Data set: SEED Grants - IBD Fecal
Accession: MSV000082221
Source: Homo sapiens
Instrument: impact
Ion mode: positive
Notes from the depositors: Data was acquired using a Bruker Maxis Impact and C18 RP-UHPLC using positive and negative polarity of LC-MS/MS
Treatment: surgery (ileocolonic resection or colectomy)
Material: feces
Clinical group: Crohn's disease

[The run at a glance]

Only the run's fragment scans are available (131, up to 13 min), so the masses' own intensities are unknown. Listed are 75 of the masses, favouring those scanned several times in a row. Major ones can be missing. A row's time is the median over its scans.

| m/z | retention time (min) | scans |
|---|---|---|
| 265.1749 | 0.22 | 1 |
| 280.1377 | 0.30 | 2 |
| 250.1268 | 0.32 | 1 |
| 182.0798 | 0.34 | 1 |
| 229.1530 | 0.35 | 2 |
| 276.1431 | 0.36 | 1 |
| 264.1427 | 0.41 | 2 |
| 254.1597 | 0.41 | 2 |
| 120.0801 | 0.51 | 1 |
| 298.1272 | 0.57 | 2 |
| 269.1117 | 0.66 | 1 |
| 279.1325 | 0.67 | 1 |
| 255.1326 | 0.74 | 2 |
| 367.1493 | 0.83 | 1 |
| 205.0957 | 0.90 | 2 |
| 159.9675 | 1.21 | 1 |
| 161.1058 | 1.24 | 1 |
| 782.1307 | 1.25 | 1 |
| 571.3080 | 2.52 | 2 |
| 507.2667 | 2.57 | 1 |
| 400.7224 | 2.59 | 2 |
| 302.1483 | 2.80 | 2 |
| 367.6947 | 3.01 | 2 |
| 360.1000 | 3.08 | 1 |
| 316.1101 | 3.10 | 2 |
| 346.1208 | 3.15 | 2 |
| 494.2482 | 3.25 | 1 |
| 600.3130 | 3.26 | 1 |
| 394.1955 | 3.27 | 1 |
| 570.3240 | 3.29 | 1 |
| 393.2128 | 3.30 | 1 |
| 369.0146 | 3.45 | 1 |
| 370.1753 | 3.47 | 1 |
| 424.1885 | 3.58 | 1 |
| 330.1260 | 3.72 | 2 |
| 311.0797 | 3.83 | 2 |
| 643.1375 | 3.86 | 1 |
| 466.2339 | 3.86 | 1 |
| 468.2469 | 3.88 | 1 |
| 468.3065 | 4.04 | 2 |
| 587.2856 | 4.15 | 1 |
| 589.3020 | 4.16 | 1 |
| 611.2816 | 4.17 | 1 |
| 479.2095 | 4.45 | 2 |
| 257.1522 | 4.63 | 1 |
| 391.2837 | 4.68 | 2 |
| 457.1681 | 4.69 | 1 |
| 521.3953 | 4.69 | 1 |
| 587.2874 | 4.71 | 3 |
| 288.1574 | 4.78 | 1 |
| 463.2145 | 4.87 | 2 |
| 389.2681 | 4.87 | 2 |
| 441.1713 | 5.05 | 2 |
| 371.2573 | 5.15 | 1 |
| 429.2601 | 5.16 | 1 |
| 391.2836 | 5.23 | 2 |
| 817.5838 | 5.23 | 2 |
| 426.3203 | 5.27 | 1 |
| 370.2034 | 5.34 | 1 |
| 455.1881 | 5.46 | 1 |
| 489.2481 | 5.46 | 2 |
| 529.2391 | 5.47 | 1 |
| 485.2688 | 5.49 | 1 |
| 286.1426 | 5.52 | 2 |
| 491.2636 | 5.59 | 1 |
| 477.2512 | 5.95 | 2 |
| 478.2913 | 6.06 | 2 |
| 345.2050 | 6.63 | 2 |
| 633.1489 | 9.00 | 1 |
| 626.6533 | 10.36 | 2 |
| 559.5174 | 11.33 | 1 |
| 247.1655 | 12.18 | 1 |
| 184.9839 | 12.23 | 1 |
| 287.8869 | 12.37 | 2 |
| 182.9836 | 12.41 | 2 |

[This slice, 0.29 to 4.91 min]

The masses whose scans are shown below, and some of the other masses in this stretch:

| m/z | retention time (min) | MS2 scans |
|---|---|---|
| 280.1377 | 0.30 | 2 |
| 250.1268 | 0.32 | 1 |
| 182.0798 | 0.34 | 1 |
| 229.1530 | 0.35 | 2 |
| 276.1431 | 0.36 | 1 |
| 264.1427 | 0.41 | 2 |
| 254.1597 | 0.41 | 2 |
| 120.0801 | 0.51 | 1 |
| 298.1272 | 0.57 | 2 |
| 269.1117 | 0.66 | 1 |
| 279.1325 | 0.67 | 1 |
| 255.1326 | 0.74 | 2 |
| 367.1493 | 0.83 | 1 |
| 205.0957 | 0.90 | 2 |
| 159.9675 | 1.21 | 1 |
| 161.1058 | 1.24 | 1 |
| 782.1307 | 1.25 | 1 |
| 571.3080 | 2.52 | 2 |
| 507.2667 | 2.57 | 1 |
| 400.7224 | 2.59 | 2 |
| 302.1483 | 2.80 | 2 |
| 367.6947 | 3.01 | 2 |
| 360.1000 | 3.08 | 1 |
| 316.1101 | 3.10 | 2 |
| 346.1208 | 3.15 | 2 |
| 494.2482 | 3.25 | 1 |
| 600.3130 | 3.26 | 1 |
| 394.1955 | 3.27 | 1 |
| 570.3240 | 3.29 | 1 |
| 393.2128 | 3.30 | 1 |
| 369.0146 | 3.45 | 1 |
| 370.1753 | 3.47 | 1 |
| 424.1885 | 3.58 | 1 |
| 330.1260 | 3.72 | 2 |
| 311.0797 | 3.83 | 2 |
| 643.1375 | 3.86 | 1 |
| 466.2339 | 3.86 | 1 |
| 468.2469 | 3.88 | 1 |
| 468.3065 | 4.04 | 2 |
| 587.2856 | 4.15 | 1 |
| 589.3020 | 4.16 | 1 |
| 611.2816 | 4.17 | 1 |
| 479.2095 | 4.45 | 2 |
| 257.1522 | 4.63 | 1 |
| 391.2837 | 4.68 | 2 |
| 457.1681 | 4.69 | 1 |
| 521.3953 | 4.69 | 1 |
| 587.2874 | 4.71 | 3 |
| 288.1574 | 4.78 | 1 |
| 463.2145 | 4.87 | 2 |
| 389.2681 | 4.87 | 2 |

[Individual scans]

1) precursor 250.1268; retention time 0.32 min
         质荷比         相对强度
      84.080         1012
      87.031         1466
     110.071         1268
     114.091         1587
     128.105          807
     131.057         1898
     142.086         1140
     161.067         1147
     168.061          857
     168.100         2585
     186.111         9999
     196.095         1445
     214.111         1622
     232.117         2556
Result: Assigned product ions: 232.117 C10H18NO5+, 186.111 C9H16NO3+, 168.100 C9H14NO2+. C10H20NO6+; most likely C10H19NO6 as [M+H]+. No structure assigned. Likely class: Carboxylic acids and derivatives.
Candidates for C10H19NO6 [M+H]+, with the chance of each: CC(C)C(NCC(=O)C(O)C(O)CO)C(=O)O: 0.10; CC(C)C(NCC1(O)OCC(O)C1O)C(=O)O (in silico): 0.06; CC(C)C(NC(C=O)C(O)C(O)CO)C(=O)O (in silico): 0.03; not listed: 0.81

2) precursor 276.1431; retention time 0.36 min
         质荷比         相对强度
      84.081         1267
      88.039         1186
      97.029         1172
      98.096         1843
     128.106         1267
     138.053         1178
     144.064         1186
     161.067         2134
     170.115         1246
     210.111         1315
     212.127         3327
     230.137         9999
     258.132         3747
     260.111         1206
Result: Assigned ions: 258.132 C12H20NO5+, 230.137 C11H20NO4+, 212.127 C11H18NO3+, 98.096 C6H12N+. Composition C12H22NO6+; not identified further. Likely class: Carboxylic acids and derivatives.

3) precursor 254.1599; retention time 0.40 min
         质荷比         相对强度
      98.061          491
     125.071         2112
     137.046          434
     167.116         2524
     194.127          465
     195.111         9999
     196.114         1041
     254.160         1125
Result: Fragment formulas: 195.111 C10H15N2O2+, 167.116 C9H15N2O+, 125.071 C6H9N2O+. [M+H]+ of C11H19N5O2; a weak lead is Verpacamide A, NC(N)=NCCCC1NC(=O)C2CCCN2C1=O or something close to it. Likely class: Carboxylic acids and derivatives.

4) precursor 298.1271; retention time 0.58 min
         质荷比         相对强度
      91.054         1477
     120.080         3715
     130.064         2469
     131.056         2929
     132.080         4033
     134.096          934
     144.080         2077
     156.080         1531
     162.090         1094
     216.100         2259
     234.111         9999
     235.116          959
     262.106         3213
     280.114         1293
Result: Fragment formulas: 234.111 C13H16NO3+, 132.080 C9H10N+. C14H20NO6+; most likely C14H19NO6 as [M+H]+. No structure assigned. Likely class: Carboxylic acids and derivatives.
Candidates for C14H19NO6 [M+H]+, with the chance of each: O=C(O)C(Cc1ccccc1)NCC1(O)OCC(O)C1O: 0.28; O=CC(NC(Cc1ccccc1)C(=O)O)C(O)C(O)CO (in silico): 0.05; O=C(O)C(Cc1ccccc1)N=CC(O)C(O)C(O)CO (in silico): 0.03; not listed: 0.64

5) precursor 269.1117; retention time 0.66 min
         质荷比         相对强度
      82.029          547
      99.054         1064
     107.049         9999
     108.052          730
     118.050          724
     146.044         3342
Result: Fragments: 146.044 C5H8NO4+, 118.050 C4H8NO3+, 107.049 C7H7O+, 99.054 C4H7N2O+, 82.029 C4H4NO+. C12H17N2O5+; most likely C12H16N2O5 as [M+H]+. No structure assigned. Likely class: Carboxylic acids and derivatives.

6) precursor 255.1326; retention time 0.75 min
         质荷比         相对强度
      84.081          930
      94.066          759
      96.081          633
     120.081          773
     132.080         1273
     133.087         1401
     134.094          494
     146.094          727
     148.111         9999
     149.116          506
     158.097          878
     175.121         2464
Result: Assigned product ions: 175.121 C11H15N2+, 148.111 C10H14N+. C12H19N2O4+; most likely C12H18N2O4 as [M+H]+. No structure assigned.

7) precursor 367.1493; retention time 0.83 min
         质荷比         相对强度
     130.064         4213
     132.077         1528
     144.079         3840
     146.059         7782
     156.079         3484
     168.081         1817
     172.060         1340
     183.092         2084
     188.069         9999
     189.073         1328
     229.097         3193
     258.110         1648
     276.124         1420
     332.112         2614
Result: Tentative: 1-beta-D-Glucopyranosyl-L-tryptophan (C17H22N2O7, [M+H]+), c1cccc2c1c(CC(N)C(=O)O)cn2C1OC(CO)C(O)C(O)C1O, or a close isomer. Class: Nucleosides, nucleotides, and analogues > Nucleoside and nucleotide analogues.

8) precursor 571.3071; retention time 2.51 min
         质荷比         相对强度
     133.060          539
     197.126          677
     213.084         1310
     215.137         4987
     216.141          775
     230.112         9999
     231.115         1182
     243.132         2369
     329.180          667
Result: Peaks explained: 230.112 C9H16N3O4+, 215.137 C10H19N2O3+, 197.126 C10H17N2O2+. C25H43N6O9+; most likely C25H42N6O9 as [M+H]+. No structure assigned. Likely class: Polypeptides.
Candidates for C25H42N6O9 [M+H]+, with the chance of each: CCC(C)C(NC(=O)C(N)CCC(=O)O)C(=O)NC(C(=O)N1CCCC1C(=O)NC(CC(N)=O)C(=O)O)C(C)C: 0.49; not listed: 0.51

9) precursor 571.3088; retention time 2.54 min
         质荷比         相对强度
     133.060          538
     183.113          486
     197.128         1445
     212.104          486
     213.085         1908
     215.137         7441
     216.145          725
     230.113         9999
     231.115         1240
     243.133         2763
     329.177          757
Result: Assigned ions: 230.113 C9H16N3O4+, 215.137 C10H19N2O3+, 213.085 C9H13N2O4+, 197.128 C10H17N2O2+. C25H43N6O9+; most likely C25H42N6O9 as [M+H]+. No structure assigned. Likely class: Polypeptides.
Candidates for C25H42N6O9 [M+H]+, with the chance of each: CCC(C)C(NC(=O)C(N)CCC(=O)O)C(=O)NC(C(=O)N1CCCC1C(=O)NC(CC(N)=O)C(=O)O)C(C)C: 0.49; not listed: 0.51

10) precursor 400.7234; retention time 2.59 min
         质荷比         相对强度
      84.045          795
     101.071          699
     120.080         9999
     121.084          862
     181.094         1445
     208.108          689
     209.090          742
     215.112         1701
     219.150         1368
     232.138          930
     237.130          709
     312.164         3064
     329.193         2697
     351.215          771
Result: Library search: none. Formula: undetermined. Fragments with one fitting formula: 120.080 C8H10N+, 101.071 C4H9N2O+.

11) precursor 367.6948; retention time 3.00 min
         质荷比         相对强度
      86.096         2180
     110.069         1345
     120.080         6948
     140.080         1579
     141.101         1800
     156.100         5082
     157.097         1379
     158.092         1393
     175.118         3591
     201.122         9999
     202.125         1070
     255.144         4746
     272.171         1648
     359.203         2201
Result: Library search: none. Formula: undetermined. Fragments with one fitting formula: 140.080 C6H10N3O+, 120.080 C8H10N+, 86.096 C5H12N+.

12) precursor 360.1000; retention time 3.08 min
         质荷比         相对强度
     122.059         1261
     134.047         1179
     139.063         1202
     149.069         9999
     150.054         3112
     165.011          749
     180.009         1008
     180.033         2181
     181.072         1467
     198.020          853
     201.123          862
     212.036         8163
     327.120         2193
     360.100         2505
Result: [M+H]+ of C17H17N3O4S. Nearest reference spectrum Omeprazole sulfide 5-carboxylic acid, COc1ccc2[nH]c(SCc3ncc(C(=O)O)c(OC)c3C)nc2c1; the fit is partial, so an isomer is as likely.

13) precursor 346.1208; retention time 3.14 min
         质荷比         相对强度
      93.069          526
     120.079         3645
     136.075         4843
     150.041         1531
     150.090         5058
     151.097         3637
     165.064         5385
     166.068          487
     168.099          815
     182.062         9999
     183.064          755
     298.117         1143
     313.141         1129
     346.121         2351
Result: Assigned ions: 182.062 C9H12NOS+, 165.064 C8H9N2O2+. C17H20N3O3S+; most likely C17H19N3O3S as [M+H]+. No structure assigned. Likely class: Benzimidazoles.
Candidates for C17H19N3O3S [M+H]+, with the chance of each: COc1cc2[nH]c(SCc3ncc(C)c(OC)c3C)nc2cc1O (in silico): 0.08; COc1ccc2c(c1)N=C(SCc1ncc(C)c(OC)c1C)[NH+]2[O-]: 0.06; COc1ccc2nc(SCc3ncc(C)c(OC)c3C)[nH]c2c1O (in silico): 0.03; not listed: 0.83

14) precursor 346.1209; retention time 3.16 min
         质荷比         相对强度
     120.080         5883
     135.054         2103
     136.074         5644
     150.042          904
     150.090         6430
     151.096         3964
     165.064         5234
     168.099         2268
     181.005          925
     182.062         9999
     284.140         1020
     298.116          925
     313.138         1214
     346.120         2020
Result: C17H20N3O3S+; most likely C17H19N3O3S as [M+H]+. No structure assigned. Likely class: Benzimidazoles.
Candidates for C17H19N3O3S [M+H]+, with the chance of each: COc1cc2[nH]c(SCc3ncc(C)c(OC)c3C)nc2cc1O (in silico): 0.08; COc1ccc2c(c1)N=C(SCc1ncc(C)c(OC)c1C)[NH+]2[O-]: 0.06; COc1ccc2nc(SCc3ncc(C)c(OC)c3C)[nH]c2c1O (in silico): 0.03; not listed: 0.83

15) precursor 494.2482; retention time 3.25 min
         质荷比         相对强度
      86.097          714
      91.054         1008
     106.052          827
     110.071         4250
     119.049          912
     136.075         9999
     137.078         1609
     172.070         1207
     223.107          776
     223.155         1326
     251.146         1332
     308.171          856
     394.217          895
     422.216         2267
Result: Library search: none. Formula: undetermined. Fragments with one fitting formula: 136.075 C8H10NO+, 91.054 C7H7+.

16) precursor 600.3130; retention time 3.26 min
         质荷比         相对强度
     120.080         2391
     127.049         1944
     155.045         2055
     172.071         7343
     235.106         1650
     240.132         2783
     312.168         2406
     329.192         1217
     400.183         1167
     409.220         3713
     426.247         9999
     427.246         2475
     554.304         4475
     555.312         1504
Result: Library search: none. Formula: undetermined. Neutral losses: CH2O2 to 554.304. Fragments with one fitting formula: 127.049 C5H7N2O2+, 120.080 C8H10N+.

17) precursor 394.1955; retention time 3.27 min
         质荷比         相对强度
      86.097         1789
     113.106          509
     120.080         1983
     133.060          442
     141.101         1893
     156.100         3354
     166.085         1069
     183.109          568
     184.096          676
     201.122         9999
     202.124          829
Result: Assigned ions: 201.122 C9H17N2O3+, 156.100 C8H14NO2+. [M+H]+ of C19H27N3O6; a weak lead is Asp-Ile-Phe, CCC(C)C(NC(=O)C(N)CC(=O)O)C(=O)NC(Cc1ccccc1)C(=O)O or something close to it. Likely class: Polypeptides.

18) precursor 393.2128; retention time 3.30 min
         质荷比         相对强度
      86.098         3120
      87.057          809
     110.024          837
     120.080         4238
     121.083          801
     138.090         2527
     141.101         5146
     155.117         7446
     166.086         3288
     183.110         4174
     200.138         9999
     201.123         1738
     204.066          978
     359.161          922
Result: Assigned product ions: 200.138 C9H18N3O2+, 155.117 C8H15N2O+, 141.101 C7H13N2O+, 120.080 C8H10N+. C19H29N4O5+; most likely C19H28N4O5 as [M+H]+. No structure assigned. Likely class: Polypeptides.
Candidates for C19H28N4O5 [M+H]+, with the chance of each: Asn-Ile-Phe, CCC(C)C(NC(=O)C(N)CC(N)=O)C(=O)NC(Cc1ccccc1)C(=O)O: 0.06; Asn-Leu-Phe, CC(C)CC(NC(=O)C(N)CC(N)=O)C(=O)NC(Cc1ccccc1)C(=O)O: 0.05; not listed: 0.89

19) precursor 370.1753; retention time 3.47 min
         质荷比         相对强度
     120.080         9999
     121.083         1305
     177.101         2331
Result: Composition C20H24N3O4+; not identified further.

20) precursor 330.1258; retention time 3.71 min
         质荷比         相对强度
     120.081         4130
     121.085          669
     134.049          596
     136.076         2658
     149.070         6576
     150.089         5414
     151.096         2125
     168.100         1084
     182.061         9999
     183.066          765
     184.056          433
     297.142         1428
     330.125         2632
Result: Fragments: 182.061 C9H12NOS+, 149.070 C8H9N2O+. Putatively Ufiprazole (C17H19N3O2S, [M+H]+): COc1ccc2[nH]c(SCc3ncc(C)c(OC)c3C)nc2c1 Regioisomers cannot be ruled out by MS2. Belongs to Organoheterocyclic compounds > Benzimidazoles.

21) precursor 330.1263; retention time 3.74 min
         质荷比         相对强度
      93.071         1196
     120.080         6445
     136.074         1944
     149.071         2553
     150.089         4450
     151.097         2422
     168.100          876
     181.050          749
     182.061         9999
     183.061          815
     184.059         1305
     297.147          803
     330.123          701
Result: Fragments: 182.061 C9H12NOS+, 120.080 C8H10N+. [M+H]+, C17H19N3O2S, COc1ccc2[nH]c(SCc3ncc(C)c(OC)c3C)nc2c1, Ufiprazole [level 2]. Class: Organoheterocyclic compounds > Benzimidazoles.

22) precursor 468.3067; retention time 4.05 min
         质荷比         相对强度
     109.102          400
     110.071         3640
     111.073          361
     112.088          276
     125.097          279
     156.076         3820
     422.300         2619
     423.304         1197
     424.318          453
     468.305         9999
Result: Fragment formulas: 422.300 C23H40N3O4+, 156.076 C6H10N3O2+, 110.071 C5H8N3+. C24H42N3O6+; most likely C24H41N3O6 as [M+H]+. No structure assigned. Likely class: Carboxylic acids and derivatives.

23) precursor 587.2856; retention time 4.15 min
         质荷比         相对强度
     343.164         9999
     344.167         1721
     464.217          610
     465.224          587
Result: C33H39N4O6+; most likely C33H38N4O6 as [M+H]+. No structure assigned. Likely class: Tetrapyrroles and derivatives.
Candidates for C33H38N4O6 [M+H]+, with the chance of each: C=CC1=C(C)C(Cc2[nH]c(C=C3N=C(CC4NC(=O)C(C)=C4C=C)C(C)=C3CCC(=O)O)c(CCC(=O)O)c2C)NC1=O (in silico): 0.13; not listed: 0.87

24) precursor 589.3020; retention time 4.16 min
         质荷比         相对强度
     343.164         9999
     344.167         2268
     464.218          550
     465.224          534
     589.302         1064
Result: Assigned product ions: 465.224 C28H33O6+, 464.218 C31H30NO3+, 343.164 C19H23N2O4+. [M+H]+ of C33H40N4O6; best candidate, uncertain: C=CC1=C(C)C(CC2=NC(=Cc3[nH]c(CC4NC(=O)C(C)=C4CC)c(C)c3CCC(=O)O)C(CCC(=O)O)=C2C)NC1=O. Likely class: Tetrapyrroles and derivatives.
Candidates for C33H40N4O6 [M+H]+, with the chance of each: C=CC1=C(C)C(CC2=NC(=Cc3[nH]c(CC4NC(=O)C(C)=C4CC)c(C)c3CCC(=O)O)C(CCC(=O)O)=C2C)NC1=O: 0.59; not listed: 0.41

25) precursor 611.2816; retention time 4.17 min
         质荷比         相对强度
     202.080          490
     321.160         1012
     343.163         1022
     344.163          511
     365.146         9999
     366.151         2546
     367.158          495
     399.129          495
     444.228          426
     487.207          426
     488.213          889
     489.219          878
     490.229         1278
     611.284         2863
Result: Appears at about the same time as scan 24, and together they fit one molecule, C33H40N4O6, as [M+H]+ there and [M+Na]+ here. So this ion is probably C33H40N4NaO6+.
Candidates for C33H40N4O6 [M+Na]+, with the chance of each: C=CC1=C(C)C(Cc2[nH]c(Cc3[nH]c(CC4NC(=O)C(C)=C4C=C)c(C)c3CCC(=O)O)c(CCC(=O)O)c2C)NC1=O: 0.46; C=CC1=C(C)C(Cc2[nH]c(Cc3[nH]c(CC4NC(=O)C(C=C)=C4C)c(C)c3CCC(=O)O)c(CCC(=O)O)c2C)NC1=O (in silico): 0.04; not listed: 0.50

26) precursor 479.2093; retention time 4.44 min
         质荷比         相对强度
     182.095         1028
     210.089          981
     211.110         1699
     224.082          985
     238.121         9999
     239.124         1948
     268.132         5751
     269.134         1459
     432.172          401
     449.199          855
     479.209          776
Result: Assigned product ions: 268.132 C17H18NO2+, 238.121 C16H16NO+, 211.110 C15H15O+, 182.095 C13H12N+. C28H32ClN2O3+; most likely C28H31ClN2O3 as [M+H]+. No structure assigned. Likely class: Benzene and substituted derivatives.

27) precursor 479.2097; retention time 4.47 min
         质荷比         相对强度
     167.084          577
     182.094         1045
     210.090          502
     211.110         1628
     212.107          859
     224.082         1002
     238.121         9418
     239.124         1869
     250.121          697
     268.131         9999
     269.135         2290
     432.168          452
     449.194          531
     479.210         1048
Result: Fragments: 268.131 C17H18NO2+, 238.121 C16H16NO+. C28H32ClN2O3+; most likely C28H31ClN2O3 as [M+H]+. No structure assigned. Likely class: Benzene and substituted derivatives.

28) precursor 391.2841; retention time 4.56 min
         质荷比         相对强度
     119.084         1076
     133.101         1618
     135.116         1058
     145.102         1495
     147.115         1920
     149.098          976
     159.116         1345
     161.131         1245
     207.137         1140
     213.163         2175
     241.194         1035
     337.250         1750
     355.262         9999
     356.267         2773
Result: Peaks explained: 355.262 C24H35O2+, 337.250 C24H33O+, 213.163 C16H21+, 147.115 C11H15+. [M+H-H2O]+ of cholic acid (C24H40O5); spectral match. CC(CCC(=O)O)C1CCC2C3C(O)CC4CC(O)CCC4(C)C3CC(O)C12C The spectrum does not separate it from 1beta,3alpha,7alpha-Trihydroxy-5beta-cholan-24-oic Acid (CC(CCC(=O)O)C1CCC2C3C(O)CC4CC(O)CC(O)C4(C)C3CCC12C). Belongs to Lipids and lipid-like molecules / Steroids and steroid derivatives.

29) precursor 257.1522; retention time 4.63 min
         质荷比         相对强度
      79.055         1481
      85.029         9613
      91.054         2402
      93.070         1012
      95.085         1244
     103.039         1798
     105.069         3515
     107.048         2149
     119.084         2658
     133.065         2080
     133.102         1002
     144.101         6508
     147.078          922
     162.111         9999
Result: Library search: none. Formula: undetermined. Fragments with one fitting formula: 105.069 C8H9+, 95.085 C7H11+, 93.070 C7H9+, 91.054 C7H7+.

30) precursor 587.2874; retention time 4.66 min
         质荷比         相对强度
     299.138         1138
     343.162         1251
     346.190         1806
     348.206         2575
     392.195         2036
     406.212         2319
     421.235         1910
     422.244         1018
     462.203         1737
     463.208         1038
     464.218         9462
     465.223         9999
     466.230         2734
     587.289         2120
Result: Peaks explained: 466.230 C26H32N3O5+, 462.203 C31H28NO3+, 392.195 C23H26N3O3+, 348.206 C22H26N3O+. C33H39N4O6+; most likely C33H38N4O6 as [M+H]+. No structure assigned. Likely class: Tetrapyrroles and derivatives.
Candidates for C33H38N4O6 [M+H]+, with the chance of each: C=CC1=C(C)C(Cc2[nH]c(C=c3[nH]c(=CC4=NC(=O)C(C)C4=CC)c(C)c3CCC(=O)O)c(CCC(=O)O)c2C)NC1=O: 0.22; not listed: 0.78

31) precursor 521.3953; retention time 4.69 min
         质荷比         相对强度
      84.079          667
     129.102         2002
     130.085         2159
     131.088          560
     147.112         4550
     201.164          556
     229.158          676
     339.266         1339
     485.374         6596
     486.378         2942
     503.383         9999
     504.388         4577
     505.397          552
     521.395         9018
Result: Peaks explained: 503.383 C30H51N2O4+, 485.374 C30H49N2O3+, 147.112 C6H15N2O2+, 130.085 C6H12NO2+. Lys-DCA, CC(CCC(=O)NC(CCCCN)C(=O)O)C1CCC2C3CCC4CC(O)CCC4(C)C3CC(O)C12C or a close isomer (C30H52N2O5, [M+H]+). Likely class: Steroids and steroid derivatives.
Candidates for C30H52N2O5 [M+H]+, with the chance of each: Lys-DCA, CC(CCC(=O)NC(CCCCN)C(=O)O)C1CCC2C3CCC4CC(O)CCC4(C)C3CC(O)C12C: 0.15; CC(CCC(=O)NCCCCC(N)C(=O)O)C1CCC2C3CCC4CC(O)CCC4(C)C3CC(O)C12C: 0.03; not listed: 0.82

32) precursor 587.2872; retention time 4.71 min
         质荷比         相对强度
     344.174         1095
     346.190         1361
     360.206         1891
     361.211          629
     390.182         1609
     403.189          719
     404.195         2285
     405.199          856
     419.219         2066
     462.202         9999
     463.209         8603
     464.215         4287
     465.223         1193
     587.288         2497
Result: Assigned product ions: 463.209 C28H31O6+, 390.182 C28H24NO+, 346.190 C22H24N3O+. Best ion formula, uncertain: C33H39N4O6+. Likely class: Tetrapyrroles and derivatives.
Candidates for C33H38N4O6 [M+H]+, with the chance of each: C=CC1=C(C)C(=O)NC1=CC1=NC(=Cc2[nH]c(CC3NC(=O)C(CC)=C3C)c(C)c2CCC(=O)O)C(CCC(=O)O)=C1C (in silico): 0.10; not listed: 0.90

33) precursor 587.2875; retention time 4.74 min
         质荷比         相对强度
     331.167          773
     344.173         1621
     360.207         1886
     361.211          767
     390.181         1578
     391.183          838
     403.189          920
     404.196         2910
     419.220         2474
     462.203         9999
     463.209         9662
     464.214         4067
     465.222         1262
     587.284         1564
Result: Peaks explained: 463.209 C28H31O6+, 462.203 C31H28NO3+. C33H39N4O6+; most likely C33H38N4O6 as [M+H]+. No structure assigned. Likely class: Tetrapyrroles and derivatives.
Candidates for C33H38N4O6 [M+H]+, with the chance of each: C=CC1=C(C)C(=O)NC1=CC1=NC(=Cc2[nH]c(CC3NC(=O)C(CC)=C3C)c(C)c2CCC(=O)O)C(CCC(=O)O)=C1C (in silico): 0.12; not listed: 0.88

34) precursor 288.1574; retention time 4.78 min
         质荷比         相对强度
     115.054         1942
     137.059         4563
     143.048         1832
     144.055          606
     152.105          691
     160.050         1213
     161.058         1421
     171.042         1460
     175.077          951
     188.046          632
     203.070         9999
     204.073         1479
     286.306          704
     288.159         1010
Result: Composition C17H22NO3+; not identified further. Likely class: Phenols.

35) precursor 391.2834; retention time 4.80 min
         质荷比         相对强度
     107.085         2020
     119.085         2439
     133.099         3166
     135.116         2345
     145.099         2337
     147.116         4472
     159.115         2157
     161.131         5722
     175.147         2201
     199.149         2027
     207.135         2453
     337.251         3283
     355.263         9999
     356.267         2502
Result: Peaks explained: 355.263 C24H35O2+, 161.131 C12H17+, 147.116 C11H15+. C24H39O4+; most likely C24H38O4 as [M+H]+. No structure assigned. Likely class: Steroids and steroid derivatives.
Candidates, with the chance of each: CC(CCC(=O)O)C1CCC2C3CC(=O)C4CC(O)CCC4(C)C3CCC12C as [M+H]+: 0.16; 3beta,7beta-Dihydroxychol-5-en-24-oic Acid, CC(CCC(=O)O)C1CCC2C3C(O)C=C4CC(O)CCC4(C)C3CCC12C as [M+H]+: 0.06; Muricholic acid, CC(CCC(=O)O)C1CCC2C3C(O)C(O)C4CC(O)CCC4(C)C3CCC12C as [M+H-H2O]+: 0.04; 12alpha-hydroxy-3-oxo-5beta-cholan-24-oate, CC(CCC(=O)O)C1CCC2C3CCC4CC(=O)CCC4(C)C3CC(O)C12C as [M+H]+: 0.04; not listed: 0.70

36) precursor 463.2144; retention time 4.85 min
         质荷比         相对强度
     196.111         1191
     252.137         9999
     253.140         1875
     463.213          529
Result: Assigned product ions: 252.137 C17H18NO+, 196.111 C14H14N+. C28H31ClN2O2, seen as [M+H]+; assigned to desmethyl loperamide, CNC(=O)C(CCN1CCC(O)(c2ccc(Cl)cc2)CC1)(c1ccccc1)c1ccccc1. Likely class: Benzene and substituted derivatives.
Candidates for C28H31ClN2O2 [M+H]+, with the chance of each: desmethyl loperamide, CNC(=O)C(CCN1CCC(O)(c2ccc(Cl)cc2)CC1)(c1ccccc1)c1ccccc1: 0.99; not listed: 0.01

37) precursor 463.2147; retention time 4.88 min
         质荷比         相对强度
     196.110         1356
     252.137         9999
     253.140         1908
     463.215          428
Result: Assigned ions: 252.137 C17H18NO+, 196.110 C14H14N+. C28H31ClN2O2, seen as [M+H]+; assigned to desmethyl loperamide, CNC(=O)C(CCN1CCC(O)(c2ccc(Cl)cc2)CC1)(c1ccccc1)c1ccccc1. Likely class: Benzene and substituted derivatives.
Candidates for C28H31ClN2O2 [M+H]+, with the chance of each: desmethyl loperamide, CNC(=O)C(CCN1CCC(O)(c2ccc(Cl)cc2)CC1)(c1ccccc1)c1ccccc1: 0.99; not listed: 0.01

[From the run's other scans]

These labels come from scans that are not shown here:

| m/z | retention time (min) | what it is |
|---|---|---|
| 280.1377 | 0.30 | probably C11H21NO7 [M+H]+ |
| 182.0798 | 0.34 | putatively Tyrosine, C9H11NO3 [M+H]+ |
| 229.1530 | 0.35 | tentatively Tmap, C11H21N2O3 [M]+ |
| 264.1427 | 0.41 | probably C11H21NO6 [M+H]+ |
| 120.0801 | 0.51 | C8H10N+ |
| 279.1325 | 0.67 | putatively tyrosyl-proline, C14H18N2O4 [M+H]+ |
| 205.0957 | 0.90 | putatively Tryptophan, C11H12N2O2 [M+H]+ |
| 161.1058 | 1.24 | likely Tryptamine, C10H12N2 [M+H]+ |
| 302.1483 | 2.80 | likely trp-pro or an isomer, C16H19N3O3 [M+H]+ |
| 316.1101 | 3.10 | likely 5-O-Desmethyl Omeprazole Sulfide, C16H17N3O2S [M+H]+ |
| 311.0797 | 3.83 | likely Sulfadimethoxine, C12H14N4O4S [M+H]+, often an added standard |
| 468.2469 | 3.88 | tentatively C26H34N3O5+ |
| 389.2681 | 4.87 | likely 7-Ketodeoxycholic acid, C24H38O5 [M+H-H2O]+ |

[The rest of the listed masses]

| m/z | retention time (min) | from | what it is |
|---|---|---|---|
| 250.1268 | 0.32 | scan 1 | probably C10H19NO6 [M+H]+ |
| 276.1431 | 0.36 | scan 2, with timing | C12H22NO6+, though it may just be [M+Na]+ of the molecule that gives 254.1597 (tentatively Verpacamide A or an isomer) |
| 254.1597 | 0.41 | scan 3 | tentatively Verpacamide A or an isomer, C11H19N5O2 [M+H]+ |
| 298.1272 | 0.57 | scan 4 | probably C14H19NO6 [M+H]+ |
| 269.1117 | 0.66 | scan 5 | probably C12H16N2O5 [M+H]+ |
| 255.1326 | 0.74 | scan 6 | probably C12H18N2O4 [M+H]+ |
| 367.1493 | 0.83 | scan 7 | tentatively 1-beta-D-Glucopyranosyl-L-tryptophan or an isomer, C17H22N2O7 [M+H]+ |
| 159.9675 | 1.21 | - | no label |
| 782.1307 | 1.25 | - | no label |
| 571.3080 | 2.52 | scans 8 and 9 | probably C25H42N6O9 [M+H]+ |
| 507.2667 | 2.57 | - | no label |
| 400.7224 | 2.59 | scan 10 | no label |
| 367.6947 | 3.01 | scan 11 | no label |
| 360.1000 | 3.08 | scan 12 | tentatively Omeprazole sulfide 5-carboxylic acid or an isomer, C17H17N3O4S [M+H]+ |
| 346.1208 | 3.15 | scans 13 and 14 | probably C17H19N3O3S [M+H]+ |
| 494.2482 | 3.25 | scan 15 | no label |
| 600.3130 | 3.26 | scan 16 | no label |
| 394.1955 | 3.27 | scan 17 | tentatively Asp-Ile-Phe or an isomer, C19H27N3O6 [M+H]+ |
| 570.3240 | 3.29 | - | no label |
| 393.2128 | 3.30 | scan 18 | probably C19H28N4O5 [M+H]+ |
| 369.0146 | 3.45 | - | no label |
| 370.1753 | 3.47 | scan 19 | C20H24N3O4+ |
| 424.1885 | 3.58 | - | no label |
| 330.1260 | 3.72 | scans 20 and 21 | putatively Ufiprazole, C17H19N3O2S [M+H]+ |
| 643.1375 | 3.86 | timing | probably [2M+Na]+ of the molecule that gives 311.0797 (likely Sulfadimethoxine), often an added standard |
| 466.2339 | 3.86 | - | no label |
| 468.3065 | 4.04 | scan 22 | probably C24H41N3O6 [M+H]+ |
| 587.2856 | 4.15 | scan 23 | probably C33H38N4O6 [M+H]+ |
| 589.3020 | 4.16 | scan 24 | tentatively C=CC1=C(C)C(CC2=NC(=Cc3[nH]c(CC4NC(=O)C(C)=C4CC)c(C)c3CCC(=O)O)C(CCC(=O)O)=C2C)NC1=O, C33H40N4O6 [M+H]+ |
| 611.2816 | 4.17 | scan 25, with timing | probably [M+Na]+ of the molecule that gives 589.3020 (C33H40N4O6) |
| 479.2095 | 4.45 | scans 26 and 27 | probably C28H31ClN2O3 [M+H]+ |
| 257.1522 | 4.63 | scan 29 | no label |
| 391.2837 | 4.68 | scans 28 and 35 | putatively cholic acid or an isomer, C24H40O5 [M+H-H2O]+ |
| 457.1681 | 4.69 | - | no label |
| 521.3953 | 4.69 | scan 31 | Lys-DCA or an isomer, C30H52N2O5 [M+H]+ |
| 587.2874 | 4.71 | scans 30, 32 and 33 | probably C33H38N4O6 [M+H]+ |
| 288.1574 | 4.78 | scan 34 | C17H22NO3+ |
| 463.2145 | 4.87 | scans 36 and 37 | desmethyl loperamide, C28H31ClN2O2 [M+H]+ |

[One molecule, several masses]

- At 3.83 min, 2 masses probably come from one molecule, likely Sulfadimethoxine (C12H14N4O4S), often an added standard: 311.0797 [M+H]+ and 643.1375 [2M+Na]+.
- At 4.16 min, 2 masses probably come from one molecule, tentatively C=CC1=C(C)C(CC2=NC(=Cc3[nH]c(CC4NC(=O)C(C)=C4CC)c(C)c3CCC(=O)O)C(CCC(=O)O)=C2C)NC1=O (C33H40N4O6): 589.3020 [M+H]+ and 611.2816 [M+Na]+.